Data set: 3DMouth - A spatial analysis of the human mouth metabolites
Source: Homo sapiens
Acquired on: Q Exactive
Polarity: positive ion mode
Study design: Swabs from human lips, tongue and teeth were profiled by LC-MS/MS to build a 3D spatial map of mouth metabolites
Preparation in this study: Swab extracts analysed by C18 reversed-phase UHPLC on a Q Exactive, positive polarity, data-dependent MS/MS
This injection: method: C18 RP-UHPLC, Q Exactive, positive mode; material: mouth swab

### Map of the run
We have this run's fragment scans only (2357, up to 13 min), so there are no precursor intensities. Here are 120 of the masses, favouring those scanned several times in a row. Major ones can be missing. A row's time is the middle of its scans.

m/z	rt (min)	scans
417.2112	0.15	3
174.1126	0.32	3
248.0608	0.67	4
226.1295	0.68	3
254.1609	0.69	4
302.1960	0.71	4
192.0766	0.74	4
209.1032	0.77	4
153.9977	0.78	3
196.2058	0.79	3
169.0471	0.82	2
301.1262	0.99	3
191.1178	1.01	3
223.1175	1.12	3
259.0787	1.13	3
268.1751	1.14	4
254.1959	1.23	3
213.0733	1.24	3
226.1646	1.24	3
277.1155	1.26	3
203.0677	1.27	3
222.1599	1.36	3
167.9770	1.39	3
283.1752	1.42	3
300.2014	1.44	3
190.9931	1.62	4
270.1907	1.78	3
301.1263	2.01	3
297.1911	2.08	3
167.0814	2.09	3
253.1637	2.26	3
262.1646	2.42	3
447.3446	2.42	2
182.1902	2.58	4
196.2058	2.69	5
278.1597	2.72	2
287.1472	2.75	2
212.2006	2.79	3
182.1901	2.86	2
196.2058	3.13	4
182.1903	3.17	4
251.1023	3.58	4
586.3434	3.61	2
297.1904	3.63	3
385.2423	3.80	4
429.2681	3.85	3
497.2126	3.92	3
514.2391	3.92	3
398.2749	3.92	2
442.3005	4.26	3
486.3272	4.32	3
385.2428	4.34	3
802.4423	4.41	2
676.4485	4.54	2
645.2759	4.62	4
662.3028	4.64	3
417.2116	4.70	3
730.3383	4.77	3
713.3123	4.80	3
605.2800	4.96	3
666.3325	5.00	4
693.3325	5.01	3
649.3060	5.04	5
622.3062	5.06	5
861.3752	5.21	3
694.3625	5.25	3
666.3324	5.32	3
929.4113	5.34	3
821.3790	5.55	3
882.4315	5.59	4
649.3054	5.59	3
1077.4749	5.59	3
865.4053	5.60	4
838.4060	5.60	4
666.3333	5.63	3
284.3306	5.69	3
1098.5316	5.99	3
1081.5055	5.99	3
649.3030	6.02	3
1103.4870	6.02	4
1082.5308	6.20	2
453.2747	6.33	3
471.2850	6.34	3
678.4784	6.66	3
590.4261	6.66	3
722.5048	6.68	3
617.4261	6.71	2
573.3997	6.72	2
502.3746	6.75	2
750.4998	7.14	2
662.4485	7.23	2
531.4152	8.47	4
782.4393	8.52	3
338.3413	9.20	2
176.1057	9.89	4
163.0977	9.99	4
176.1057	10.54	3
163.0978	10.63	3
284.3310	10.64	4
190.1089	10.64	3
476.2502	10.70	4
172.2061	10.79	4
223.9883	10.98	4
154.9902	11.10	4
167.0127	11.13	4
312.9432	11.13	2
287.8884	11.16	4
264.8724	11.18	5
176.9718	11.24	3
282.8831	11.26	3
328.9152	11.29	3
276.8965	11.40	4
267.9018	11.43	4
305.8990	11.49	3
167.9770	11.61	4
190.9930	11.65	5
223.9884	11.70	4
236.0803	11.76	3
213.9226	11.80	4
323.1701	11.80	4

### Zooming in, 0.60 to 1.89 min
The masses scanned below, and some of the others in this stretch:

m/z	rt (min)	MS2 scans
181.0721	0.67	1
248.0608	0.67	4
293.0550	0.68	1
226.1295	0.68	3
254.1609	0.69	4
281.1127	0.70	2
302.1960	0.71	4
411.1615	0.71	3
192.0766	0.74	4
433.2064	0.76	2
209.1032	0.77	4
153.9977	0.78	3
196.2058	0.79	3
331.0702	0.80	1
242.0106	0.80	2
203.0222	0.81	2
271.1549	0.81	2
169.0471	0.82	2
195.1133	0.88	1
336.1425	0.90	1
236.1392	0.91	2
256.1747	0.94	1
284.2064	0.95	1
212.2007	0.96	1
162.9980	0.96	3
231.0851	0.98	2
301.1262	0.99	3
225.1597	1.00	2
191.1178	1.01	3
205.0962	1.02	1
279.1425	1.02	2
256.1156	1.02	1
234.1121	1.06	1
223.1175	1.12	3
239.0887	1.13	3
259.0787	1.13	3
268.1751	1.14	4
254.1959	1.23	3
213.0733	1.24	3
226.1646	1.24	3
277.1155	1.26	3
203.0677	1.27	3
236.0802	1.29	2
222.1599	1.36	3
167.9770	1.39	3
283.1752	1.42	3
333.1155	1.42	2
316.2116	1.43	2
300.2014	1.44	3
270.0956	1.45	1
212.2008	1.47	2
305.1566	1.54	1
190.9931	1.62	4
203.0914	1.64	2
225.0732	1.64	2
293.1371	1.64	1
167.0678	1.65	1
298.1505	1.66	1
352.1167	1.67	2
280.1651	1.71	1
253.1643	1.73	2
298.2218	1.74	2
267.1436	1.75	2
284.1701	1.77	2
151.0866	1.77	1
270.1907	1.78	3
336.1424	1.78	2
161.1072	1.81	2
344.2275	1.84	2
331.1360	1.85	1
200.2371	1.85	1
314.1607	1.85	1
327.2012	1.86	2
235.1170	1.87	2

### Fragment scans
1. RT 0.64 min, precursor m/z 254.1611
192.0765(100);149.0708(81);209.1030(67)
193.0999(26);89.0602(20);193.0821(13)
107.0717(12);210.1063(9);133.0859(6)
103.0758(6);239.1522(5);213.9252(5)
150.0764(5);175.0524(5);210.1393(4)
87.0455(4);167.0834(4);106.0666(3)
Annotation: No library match. Formula: undetermined. Precursor loses C2H7N to 209.1030. Fragments with one fitting formula: 89.0602 C4H9O2+. Often a marker: 89.0602 (polyethylene glycol unit); isomers are possible.

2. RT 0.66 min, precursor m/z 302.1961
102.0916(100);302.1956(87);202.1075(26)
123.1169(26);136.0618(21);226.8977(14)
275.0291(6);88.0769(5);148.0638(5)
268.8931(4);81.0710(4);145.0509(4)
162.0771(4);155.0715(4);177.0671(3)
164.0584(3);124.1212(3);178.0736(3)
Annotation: Tentatively CC1(C)CC(OC(=O)CCC(=O)O)CC(C)(C)N1CCO (C15H27NO5, [M+H]+). (p = 0.58).
Peak formulas, by exact mass: 81.0710 C6H9+; 88.0769 C4H10NO+; 102.0916 C5H12NO+; 123.1169 C9H15+; 136.0618 C4H10NO4+; 202.1075 C9H16NO4+; 302.1956 C15H28NO5+ (precursor)
Candidates for C15H27NO5 [M+H]+, with the chance of each: CC1(C)CC(OC(=O)CCC(=O)O)CC(C)(C)N1CCO: 0.58; CC1(C)CC(O)CC(C)(C)N1CCOC(=O)CCC(=O)O: 0.05; CCON1C(C)(C)CC(OC(=O)CCC(=O)O)CC1(C)C: 0.04; CC(O)N1C(C)(C)CC(OC(=O)CCC(=O)O)CC1(C)C: 0.03; none of these: 0.30

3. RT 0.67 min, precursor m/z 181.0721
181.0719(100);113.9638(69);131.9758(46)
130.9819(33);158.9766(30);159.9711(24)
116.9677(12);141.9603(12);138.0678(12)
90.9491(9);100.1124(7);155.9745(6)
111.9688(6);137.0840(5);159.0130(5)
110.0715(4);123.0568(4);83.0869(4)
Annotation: Ion C7H9N4O2+, likely [M+H]+ of C7H8N4O2; structure open. Some main peaks are unassigned, so the spectrum may be mixed.

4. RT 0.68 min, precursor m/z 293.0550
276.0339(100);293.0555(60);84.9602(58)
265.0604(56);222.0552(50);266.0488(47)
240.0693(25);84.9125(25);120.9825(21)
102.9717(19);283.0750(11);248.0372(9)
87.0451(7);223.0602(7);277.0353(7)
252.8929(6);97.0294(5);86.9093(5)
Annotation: Reads as iron adduct ion (FeC10H18N2O3Na+). (p = 0.80)

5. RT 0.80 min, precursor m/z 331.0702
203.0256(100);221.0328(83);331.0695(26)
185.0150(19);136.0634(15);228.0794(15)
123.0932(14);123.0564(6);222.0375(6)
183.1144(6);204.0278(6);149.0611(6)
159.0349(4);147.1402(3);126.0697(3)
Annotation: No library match. Ranked ion formulas (unconfirmed): C12H16N2O7P+ 0.29; C11H15N4O6S+ 0.27. Precursor loses C6H10O4 to 185.0150. Fragments with one fitting formula: 123.0932 C7H11N2+.

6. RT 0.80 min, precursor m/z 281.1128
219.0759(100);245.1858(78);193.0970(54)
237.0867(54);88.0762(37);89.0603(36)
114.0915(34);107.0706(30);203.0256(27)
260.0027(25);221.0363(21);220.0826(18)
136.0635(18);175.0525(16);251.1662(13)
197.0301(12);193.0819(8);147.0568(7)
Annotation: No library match. Formula: undetermined. Fragments with one fitting formula: 107.0706 C4H11O3+, 89.0603 C4H9O2+, 88.0762 C4H10NO+. Often a marker: 89.0603 (polyethylene glycol unit); isomers are possible.

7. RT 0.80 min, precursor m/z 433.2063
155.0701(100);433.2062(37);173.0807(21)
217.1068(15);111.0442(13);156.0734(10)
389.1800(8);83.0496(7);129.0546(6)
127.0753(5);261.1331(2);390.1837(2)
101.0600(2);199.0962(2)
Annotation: Tentatively 1,4,7,14,17,20-hexaoxacyclohexacosane-8,13,21,26-tetrone, O=C1CCCCC(=O)OCCOCCOC(=O)CCCCC(=O)OCCOCCO1 (C20H32O10, [M+H]+). (p = 0.67). Likely class: Carboxylic acids and derivatives.
Peak formulas, by exact mass: 83.0496 C5H7O+; 111.0442 C6H7O2+; 127.0753 C7H11O2+; 129.0546 C6H9O3+; 173.0807 C8H13O4+; 217.1068 C10H17O5+; 389.1800 C18H29O9+; 433.2062 C20H33O10+ (precursor)
Candidates for C20H32O10 [M+H]+, with the chance of each: 1,4,7,14,17,20-hexaoxacyclohexacosane-8,13,21,26-tetrone, O=C1CCCCC(=O)OCCOCCOC(=O)CCCCC(=O)OCCOCCO1: 0.67; none of these: 0.33

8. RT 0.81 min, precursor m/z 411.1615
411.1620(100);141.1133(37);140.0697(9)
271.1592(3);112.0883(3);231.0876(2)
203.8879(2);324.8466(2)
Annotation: Ion formula C18H28NaO9+; adduct and structure open. This ion alone may not settle the call.

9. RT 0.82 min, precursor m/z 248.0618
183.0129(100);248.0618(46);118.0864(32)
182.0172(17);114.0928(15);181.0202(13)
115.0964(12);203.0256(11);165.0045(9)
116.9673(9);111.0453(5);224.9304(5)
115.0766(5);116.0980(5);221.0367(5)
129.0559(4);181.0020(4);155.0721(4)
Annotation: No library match. Formula: undetermined. Fragments with one fitting formula: 114.0928 C6H12NO+.

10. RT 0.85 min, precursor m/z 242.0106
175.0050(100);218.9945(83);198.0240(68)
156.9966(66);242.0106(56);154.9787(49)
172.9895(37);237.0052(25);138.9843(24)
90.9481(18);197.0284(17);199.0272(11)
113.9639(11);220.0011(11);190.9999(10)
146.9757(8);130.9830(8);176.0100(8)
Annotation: Reads as iron adduct ion (FeC8H12NO4+). (p = 0.91)

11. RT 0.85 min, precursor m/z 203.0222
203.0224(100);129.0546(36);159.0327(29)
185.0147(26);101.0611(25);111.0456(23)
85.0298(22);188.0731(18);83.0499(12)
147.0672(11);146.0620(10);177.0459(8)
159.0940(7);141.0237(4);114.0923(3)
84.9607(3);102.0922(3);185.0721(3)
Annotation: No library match. Formula: undetermined. Precursor loses CO2 to 159.0327. Fragments with one fitting formula: 111.0456 C6H7O2+, 85.0298 C4H5O2+.

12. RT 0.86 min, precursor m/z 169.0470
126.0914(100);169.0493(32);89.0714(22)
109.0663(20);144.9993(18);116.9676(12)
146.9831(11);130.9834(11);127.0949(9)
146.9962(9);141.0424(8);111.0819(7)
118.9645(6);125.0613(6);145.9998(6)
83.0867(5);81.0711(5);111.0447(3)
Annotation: Tentative composition C6H10NaO4+. This scan alone may not settle the call. Some main peaks are unassigned, so the spectrum may be mixed.

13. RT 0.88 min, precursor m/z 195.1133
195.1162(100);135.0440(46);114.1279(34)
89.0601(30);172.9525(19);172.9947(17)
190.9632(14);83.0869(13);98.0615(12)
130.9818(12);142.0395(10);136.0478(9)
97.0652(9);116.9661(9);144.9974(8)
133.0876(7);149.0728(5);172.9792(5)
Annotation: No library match. Formula: undetermined. Precursor loses C2H6O to 149.0728. Fragments with one fitting formula: 98.0615 C5H8NO+, 89.0601 C4H9O2+, 83.0869 C6H11+. Often a marker: 89.0601 (polyethylene glycol unit); isomers are possible.

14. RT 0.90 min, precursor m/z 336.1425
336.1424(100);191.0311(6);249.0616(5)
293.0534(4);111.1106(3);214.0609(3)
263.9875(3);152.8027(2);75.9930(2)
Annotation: Tentative composition C16H19N5NaO2+. This ion alone may not settle the call.

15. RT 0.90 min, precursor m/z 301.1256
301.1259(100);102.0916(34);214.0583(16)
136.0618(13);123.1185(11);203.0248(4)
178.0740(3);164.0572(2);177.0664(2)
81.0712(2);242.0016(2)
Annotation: Ion C13H18N4NaO3+, likely [M+Na]+ of C13H18N4O3; structure open. This ion alone may not settle the call. (p = 0.72).
Peak formulas, by exact mass: 81.0712 C6H9+; 102.0916 C5H12NO+; 123.1185 C9H15+; 177.0664 C9H9N2O2+; 214.0583 C9H9N3NaO2+; 301.1259 C13H18N4NaO3+ (precursor)

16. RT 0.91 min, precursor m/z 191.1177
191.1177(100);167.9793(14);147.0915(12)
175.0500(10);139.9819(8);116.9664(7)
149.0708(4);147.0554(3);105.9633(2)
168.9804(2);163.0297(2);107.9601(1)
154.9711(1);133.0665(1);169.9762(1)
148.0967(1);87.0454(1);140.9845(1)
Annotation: Tentative composition C11H15N2O+. This scan alone may not settle the call.

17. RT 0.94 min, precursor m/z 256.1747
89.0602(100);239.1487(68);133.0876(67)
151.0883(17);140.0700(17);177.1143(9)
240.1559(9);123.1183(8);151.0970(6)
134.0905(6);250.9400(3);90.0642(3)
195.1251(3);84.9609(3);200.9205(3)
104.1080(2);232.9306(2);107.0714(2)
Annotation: [M+NH4]+ of C10H22O6, probably pentaethylene glycol, OCCOCCOCCOCCOCCO. (p = 0.89). Likely class: Organooxygen compounds.
Peak formulas, by exact mass: 89.0602 C4H9O2+; 123.1183 C9H15+; 151.0970 C6H15O4+; 177.1143 C8H17O4+; 239.1487 C10H23O6+
Candidates for C10H22O6 [M+NH4]+, with the chance of each: pentaethylene glycol, OCCOCCOCCOCCOCCO: 0.89; none of these: 0.11

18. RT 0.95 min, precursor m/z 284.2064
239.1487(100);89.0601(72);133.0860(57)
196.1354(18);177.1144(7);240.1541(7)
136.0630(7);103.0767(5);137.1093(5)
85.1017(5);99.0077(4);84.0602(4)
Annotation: Tentatively 3,6,9,12,15-Pentaoxaheptadecan-1-ol, CCOCCOCCOCCOCCOCCO (C12H26O6, [M+NH4]+). (p = 0.53). Likely class: Organooxygen compounds.
Peak formulas, by exact mass: 85.1017 C6H13+; 89.0601 C4H9O2+; 99.0077 C4H3O3+; 103.0767 C5H11O2+; 196.1354 C11H18NO2+; 239.1487 C10H23O6+
Candidates for C12H26O6 [M+NH4]+, with the chance of each: 3,6,9,12,15-Pentaoxaheptadecan-1-ol, CCOCCOCCOCCOCCOCCO: 0.53; none of these: 0.47

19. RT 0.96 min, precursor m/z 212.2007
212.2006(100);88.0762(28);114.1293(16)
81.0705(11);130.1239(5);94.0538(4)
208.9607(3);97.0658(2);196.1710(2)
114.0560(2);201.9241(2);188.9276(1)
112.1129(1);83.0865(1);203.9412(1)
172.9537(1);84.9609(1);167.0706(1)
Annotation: Ion C13H26NO+, likely [M+H]+ of C13H25NO; structure open. (p = 0.82).
Peak formulas, by exact mass: 81.0705 C6H9+; 83.0865 C6H11+; 88.0762 C4H10NO+; 97.0658 C6H9O+; 112.1129 C7H14N+; 114.1293 C7H16N+; 130.1239 C7H16NO+; 196.1710 C12H22NO+; 212.2006 C13H26NO+ (precursor)

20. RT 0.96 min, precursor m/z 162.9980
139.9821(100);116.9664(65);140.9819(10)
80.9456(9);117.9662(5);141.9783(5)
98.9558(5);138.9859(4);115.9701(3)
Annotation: Likely inorganic or metal-containing ion. (p = 0.80)

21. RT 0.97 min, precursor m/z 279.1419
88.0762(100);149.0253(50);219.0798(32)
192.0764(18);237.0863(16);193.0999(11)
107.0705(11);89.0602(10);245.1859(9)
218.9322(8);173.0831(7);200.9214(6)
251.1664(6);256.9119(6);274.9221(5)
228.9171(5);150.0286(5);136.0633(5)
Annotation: Appears at about the same time as scan 15, and the two masses fit one molecule, C13H18N4O3, as [M+Na]+ there and [M+H]+ here. That would make the ion C13H19N4O3+.
Peak formulas, by exact mass: 88.0762 C4H10NO+; 107.0705 C4H11O3+; 149.0253 C8H5O3+; 173.0831 C9H9N4+; 192.0764 C9H10N3O2+

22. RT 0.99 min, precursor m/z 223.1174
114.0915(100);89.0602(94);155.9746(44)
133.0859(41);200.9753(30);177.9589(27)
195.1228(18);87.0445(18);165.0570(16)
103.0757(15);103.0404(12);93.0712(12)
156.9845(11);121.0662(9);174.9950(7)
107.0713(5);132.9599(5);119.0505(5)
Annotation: Ion C9H19O6+, likely [M+H]+ of C9H18O6; structure open. Some main peaks are unassigned, so the spectrum may be mixed.

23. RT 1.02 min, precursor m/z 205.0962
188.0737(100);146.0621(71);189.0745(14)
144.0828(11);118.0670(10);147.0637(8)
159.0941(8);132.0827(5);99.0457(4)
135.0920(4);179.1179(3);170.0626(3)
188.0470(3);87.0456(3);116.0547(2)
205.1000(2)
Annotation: Ion formula C11H13N2O2+; adduct and structure open. This scan alone may not settle the call. Some main peaks are unassigned, so the spectrum may be mixed.

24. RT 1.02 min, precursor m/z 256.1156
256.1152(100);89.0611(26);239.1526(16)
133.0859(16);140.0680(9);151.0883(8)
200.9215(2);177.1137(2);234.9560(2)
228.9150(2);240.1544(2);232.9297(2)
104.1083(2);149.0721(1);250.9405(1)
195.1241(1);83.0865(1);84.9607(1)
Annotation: Ion C10H19NNaO5+, likely [M+Na]+ of C10H19NO5; structure open. This scan alone may not settle the call. (p = 0.85).
Peak formulas, by exact mass: 83.0865 C6H11+; 89.0611 C4H9O2+; 104.1083 C5H14NO+; 140.0680 C5H11NNaO2+; 177.1137 C8H17O4+; 256.1152 C10H19NNaO5+ (precursor)

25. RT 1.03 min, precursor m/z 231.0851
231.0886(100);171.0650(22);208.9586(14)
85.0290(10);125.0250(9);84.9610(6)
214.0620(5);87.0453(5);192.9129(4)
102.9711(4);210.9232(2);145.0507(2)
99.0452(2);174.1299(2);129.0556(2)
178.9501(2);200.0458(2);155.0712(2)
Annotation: Ion C9H12N4NaO2+, likely [M+Na]+ of C9H12N4O2; structure open. This scan alone may not settle the call. (p = 0.81).
Peak formulas, by exact mass: 85.0290 C4H5O2+; 87.0453 C4H7O2+; 99.0452 C5H7O2+; 145.0507 C7H5N4+; 171.0650 C7H8N4Na+; 231.0886 C9H12N4NaO2+ (precursor)

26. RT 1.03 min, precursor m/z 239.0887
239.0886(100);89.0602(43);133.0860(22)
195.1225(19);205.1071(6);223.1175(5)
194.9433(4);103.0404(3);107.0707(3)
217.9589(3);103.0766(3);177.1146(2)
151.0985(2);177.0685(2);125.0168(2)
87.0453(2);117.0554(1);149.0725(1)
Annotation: Tentatively Lactone G (AA-DEG), O=C1CCCCC(=O)OCCOCCO1 (C10H16O5, [M+Na]+). This ion alone may not settle the call. (p = 0.58).
Peak formulas, by exact mass: 89.0602 C4H9O2+; 103.0404 C4H7O3+; 103.0766 C5H11O2+; 107.0707 C4H11O3+; 151.0985 C6H15O4+; 239.0886 C10H16NaO5+ (precursor)

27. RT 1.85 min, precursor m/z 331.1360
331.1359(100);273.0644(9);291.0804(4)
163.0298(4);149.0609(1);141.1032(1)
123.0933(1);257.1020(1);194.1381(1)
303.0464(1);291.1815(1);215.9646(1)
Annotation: Tentative composition C13H24NaO8+. This ion alone may not settle the call.

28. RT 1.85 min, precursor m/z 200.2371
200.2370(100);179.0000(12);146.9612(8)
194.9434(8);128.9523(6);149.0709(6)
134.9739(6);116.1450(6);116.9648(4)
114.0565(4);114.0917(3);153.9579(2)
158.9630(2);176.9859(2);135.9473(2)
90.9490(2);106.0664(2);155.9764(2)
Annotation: Tentative composition C13H30N+.

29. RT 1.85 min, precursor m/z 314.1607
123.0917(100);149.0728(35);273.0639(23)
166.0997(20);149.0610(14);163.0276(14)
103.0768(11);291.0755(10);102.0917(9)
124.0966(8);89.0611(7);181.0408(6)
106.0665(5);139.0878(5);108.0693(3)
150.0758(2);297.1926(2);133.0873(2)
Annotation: Tentative composition C16H20N5O2+. This scan alone may not settle the call. (p = 0.50).
Peak formulas, by exact mass: 102.0917 C5H12NO+; 103.0768 C5H11O2+; 106.0665 C7H8N+; 123.0917 C7H11N2+; 139.0878 C7H11N2O+; 149.0610 C9H9O2+; 149.0728 C8H9N2O+

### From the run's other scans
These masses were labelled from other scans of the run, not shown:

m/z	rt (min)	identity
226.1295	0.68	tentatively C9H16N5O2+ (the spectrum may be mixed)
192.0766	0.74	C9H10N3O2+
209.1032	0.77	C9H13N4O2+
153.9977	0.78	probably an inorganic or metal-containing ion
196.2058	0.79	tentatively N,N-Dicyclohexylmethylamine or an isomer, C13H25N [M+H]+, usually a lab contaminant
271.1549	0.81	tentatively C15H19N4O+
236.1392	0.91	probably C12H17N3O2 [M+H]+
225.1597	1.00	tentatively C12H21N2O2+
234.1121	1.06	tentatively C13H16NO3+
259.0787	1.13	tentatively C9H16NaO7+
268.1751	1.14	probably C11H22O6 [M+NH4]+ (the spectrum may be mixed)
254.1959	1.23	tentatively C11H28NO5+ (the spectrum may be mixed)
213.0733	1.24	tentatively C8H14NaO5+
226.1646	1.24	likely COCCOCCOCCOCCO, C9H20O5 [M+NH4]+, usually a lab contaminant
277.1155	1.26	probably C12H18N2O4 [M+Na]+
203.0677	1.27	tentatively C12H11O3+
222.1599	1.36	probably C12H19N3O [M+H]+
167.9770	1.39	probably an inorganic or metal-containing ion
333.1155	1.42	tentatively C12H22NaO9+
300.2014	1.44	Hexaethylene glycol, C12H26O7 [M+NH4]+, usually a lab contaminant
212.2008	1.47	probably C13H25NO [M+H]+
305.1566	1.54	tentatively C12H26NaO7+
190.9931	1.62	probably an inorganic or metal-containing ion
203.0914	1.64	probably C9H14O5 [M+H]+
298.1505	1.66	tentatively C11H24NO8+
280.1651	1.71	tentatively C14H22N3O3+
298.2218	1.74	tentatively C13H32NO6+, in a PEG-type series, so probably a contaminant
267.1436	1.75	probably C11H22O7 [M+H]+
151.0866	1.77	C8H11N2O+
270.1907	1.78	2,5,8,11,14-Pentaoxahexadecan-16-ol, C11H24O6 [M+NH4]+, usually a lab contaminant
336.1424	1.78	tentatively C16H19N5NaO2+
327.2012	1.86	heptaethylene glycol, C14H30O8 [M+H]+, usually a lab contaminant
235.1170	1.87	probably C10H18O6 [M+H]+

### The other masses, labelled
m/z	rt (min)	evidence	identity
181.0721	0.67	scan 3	probably C7H8N4O2 [M+H]+ (the spectrum may be mixed)
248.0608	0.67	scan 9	unassigned
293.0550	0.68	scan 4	probably an iron adduct ion
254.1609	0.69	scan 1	unassigned
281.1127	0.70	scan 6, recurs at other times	unassigned (perhaps background, or a peak's tail)
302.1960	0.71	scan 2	tentatively CC1(C)CC(OC(=O)CCC(=O)O)CC(C)(C)N1CCO, C15H27NO5 [M+H]+, usually a lab contaminant
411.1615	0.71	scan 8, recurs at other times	probably C18H28NaO9+ (perhaps background, or a peak's tail)
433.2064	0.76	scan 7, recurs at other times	tentatively 1,4,7,14,17,20-hexaoxacyclohexacosane-8,13,21,26-tetrone, C20H32O10 [M+H]+, usually a lab contaminant (perhaps background, or a peak's tail)
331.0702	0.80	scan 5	unassigned
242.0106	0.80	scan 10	probably an iron adduct ion
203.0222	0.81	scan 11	unassigned
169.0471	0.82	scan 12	tentatively C6H10NaO4+ (the spectrum may be mixed)
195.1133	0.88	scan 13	unassigned
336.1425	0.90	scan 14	tentatively C16H19N5NaO2+
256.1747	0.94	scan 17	likely pentaethylene glycol, C10H22O6 [M+NH4]+, usually a lab contaminant
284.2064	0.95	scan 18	tentatively 3,6,9,12,15-Pentaoxaheptadecan-1-ol, C12H26O6 [M+NH4]+, usually a lab contaminant
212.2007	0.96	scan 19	probably C13H25NO [M+H]+
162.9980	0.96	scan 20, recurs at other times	probably an inorganic or metal-containing ion (perhaps background, or a peak's tail)
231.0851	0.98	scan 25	probably C9H12N4O2 [M+Na]+
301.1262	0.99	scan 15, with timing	probably [M+Na]+ of the molecule that gives 279.1425 (C13H18N4O3)
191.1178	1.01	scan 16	tentatively C11H15N2O+
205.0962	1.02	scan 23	probably C11H13N2O2+ (the spectrum may be mixed)
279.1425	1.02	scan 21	probably C13H18N4O3 [M+H]+
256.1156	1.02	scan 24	probably C10H19NO5 [M+Na]+
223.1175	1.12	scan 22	probably C9H18O6 [M+H]+ (the spectrum may be mixed)
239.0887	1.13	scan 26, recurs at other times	tentatively Lactone G (AA-DEG), C10H16O5 [M+Na]+, usually a lab contaminant (perhaps background, or a peak's tail)
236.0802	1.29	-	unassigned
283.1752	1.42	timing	probably [M+H]+ of the molecule that gives 300.2014 (Hexaethylene glycol), usually a lab contaminant
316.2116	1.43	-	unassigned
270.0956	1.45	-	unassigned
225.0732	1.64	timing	probably [M+Na]+ of the molecule that gives 203.0914 (C9H14O5)
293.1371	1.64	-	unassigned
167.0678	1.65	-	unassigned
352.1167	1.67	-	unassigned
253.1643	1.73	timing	probably [M+H]+ of the molecule that gives 270.1907 (2,5,8,11,14-Pentaoxahexadecan-16-ol), usually a lab contaminant
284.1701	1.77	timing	probably [M+NH4]+ of the molecule that gives 267.1436 (C11H22O7)
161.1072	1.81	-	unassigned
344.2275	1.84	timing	probably [M+NH4]+ of the molecule that gives 327.2012 (heptaethylene glycol), usually a lab contaminant
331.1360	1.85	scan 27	tentatively C13H24NaO8+
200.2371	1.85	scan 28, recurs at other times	tentatively C13H30N+ (perhaps background, or a peak's tail)
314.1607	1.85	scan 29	tentatively C16H20N5O2+

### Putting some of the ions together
- At 1.02 min, 2 masses probably come from one molecule, C13H18N4O3: 279.1425 [M+H]+ and 301.1262 [M+Na]+.
- At 1.44 min, 2 masses probably come from one molecule, Hexaethylene glycol (C12H26O7), usually a lab contaminant: 300.2014 [M+NH4]+ and 283.1752 [M+H]+.
- At 1.64 min, 2 masses probably come from one molecule, C9H14O5: 203.0914 [M+H]+ and 225.0732 [M+Na]+.
- At 1.75 min, 2 masses probably come from one molecule, C11H22O7: 267.1436 [M+H]+ and 284.1701 [M+NH4]+.
- At 1.78 min, 2 masses probably come from one molecule, 2,5,8,11,14-Pentaoxahexadecan-16-ol (C11H24O6), usually a lab contaminant: 270.1907 [M+NH4]+ and 253.1643 [M+H]+.
- At 1.86 min, 2 masses probably come from one molecule, heptaethylene glycol (C14H30O8), usually a lab contaminant: 327.2012 [M+H]+ and 344.2275 [M+NH4]+.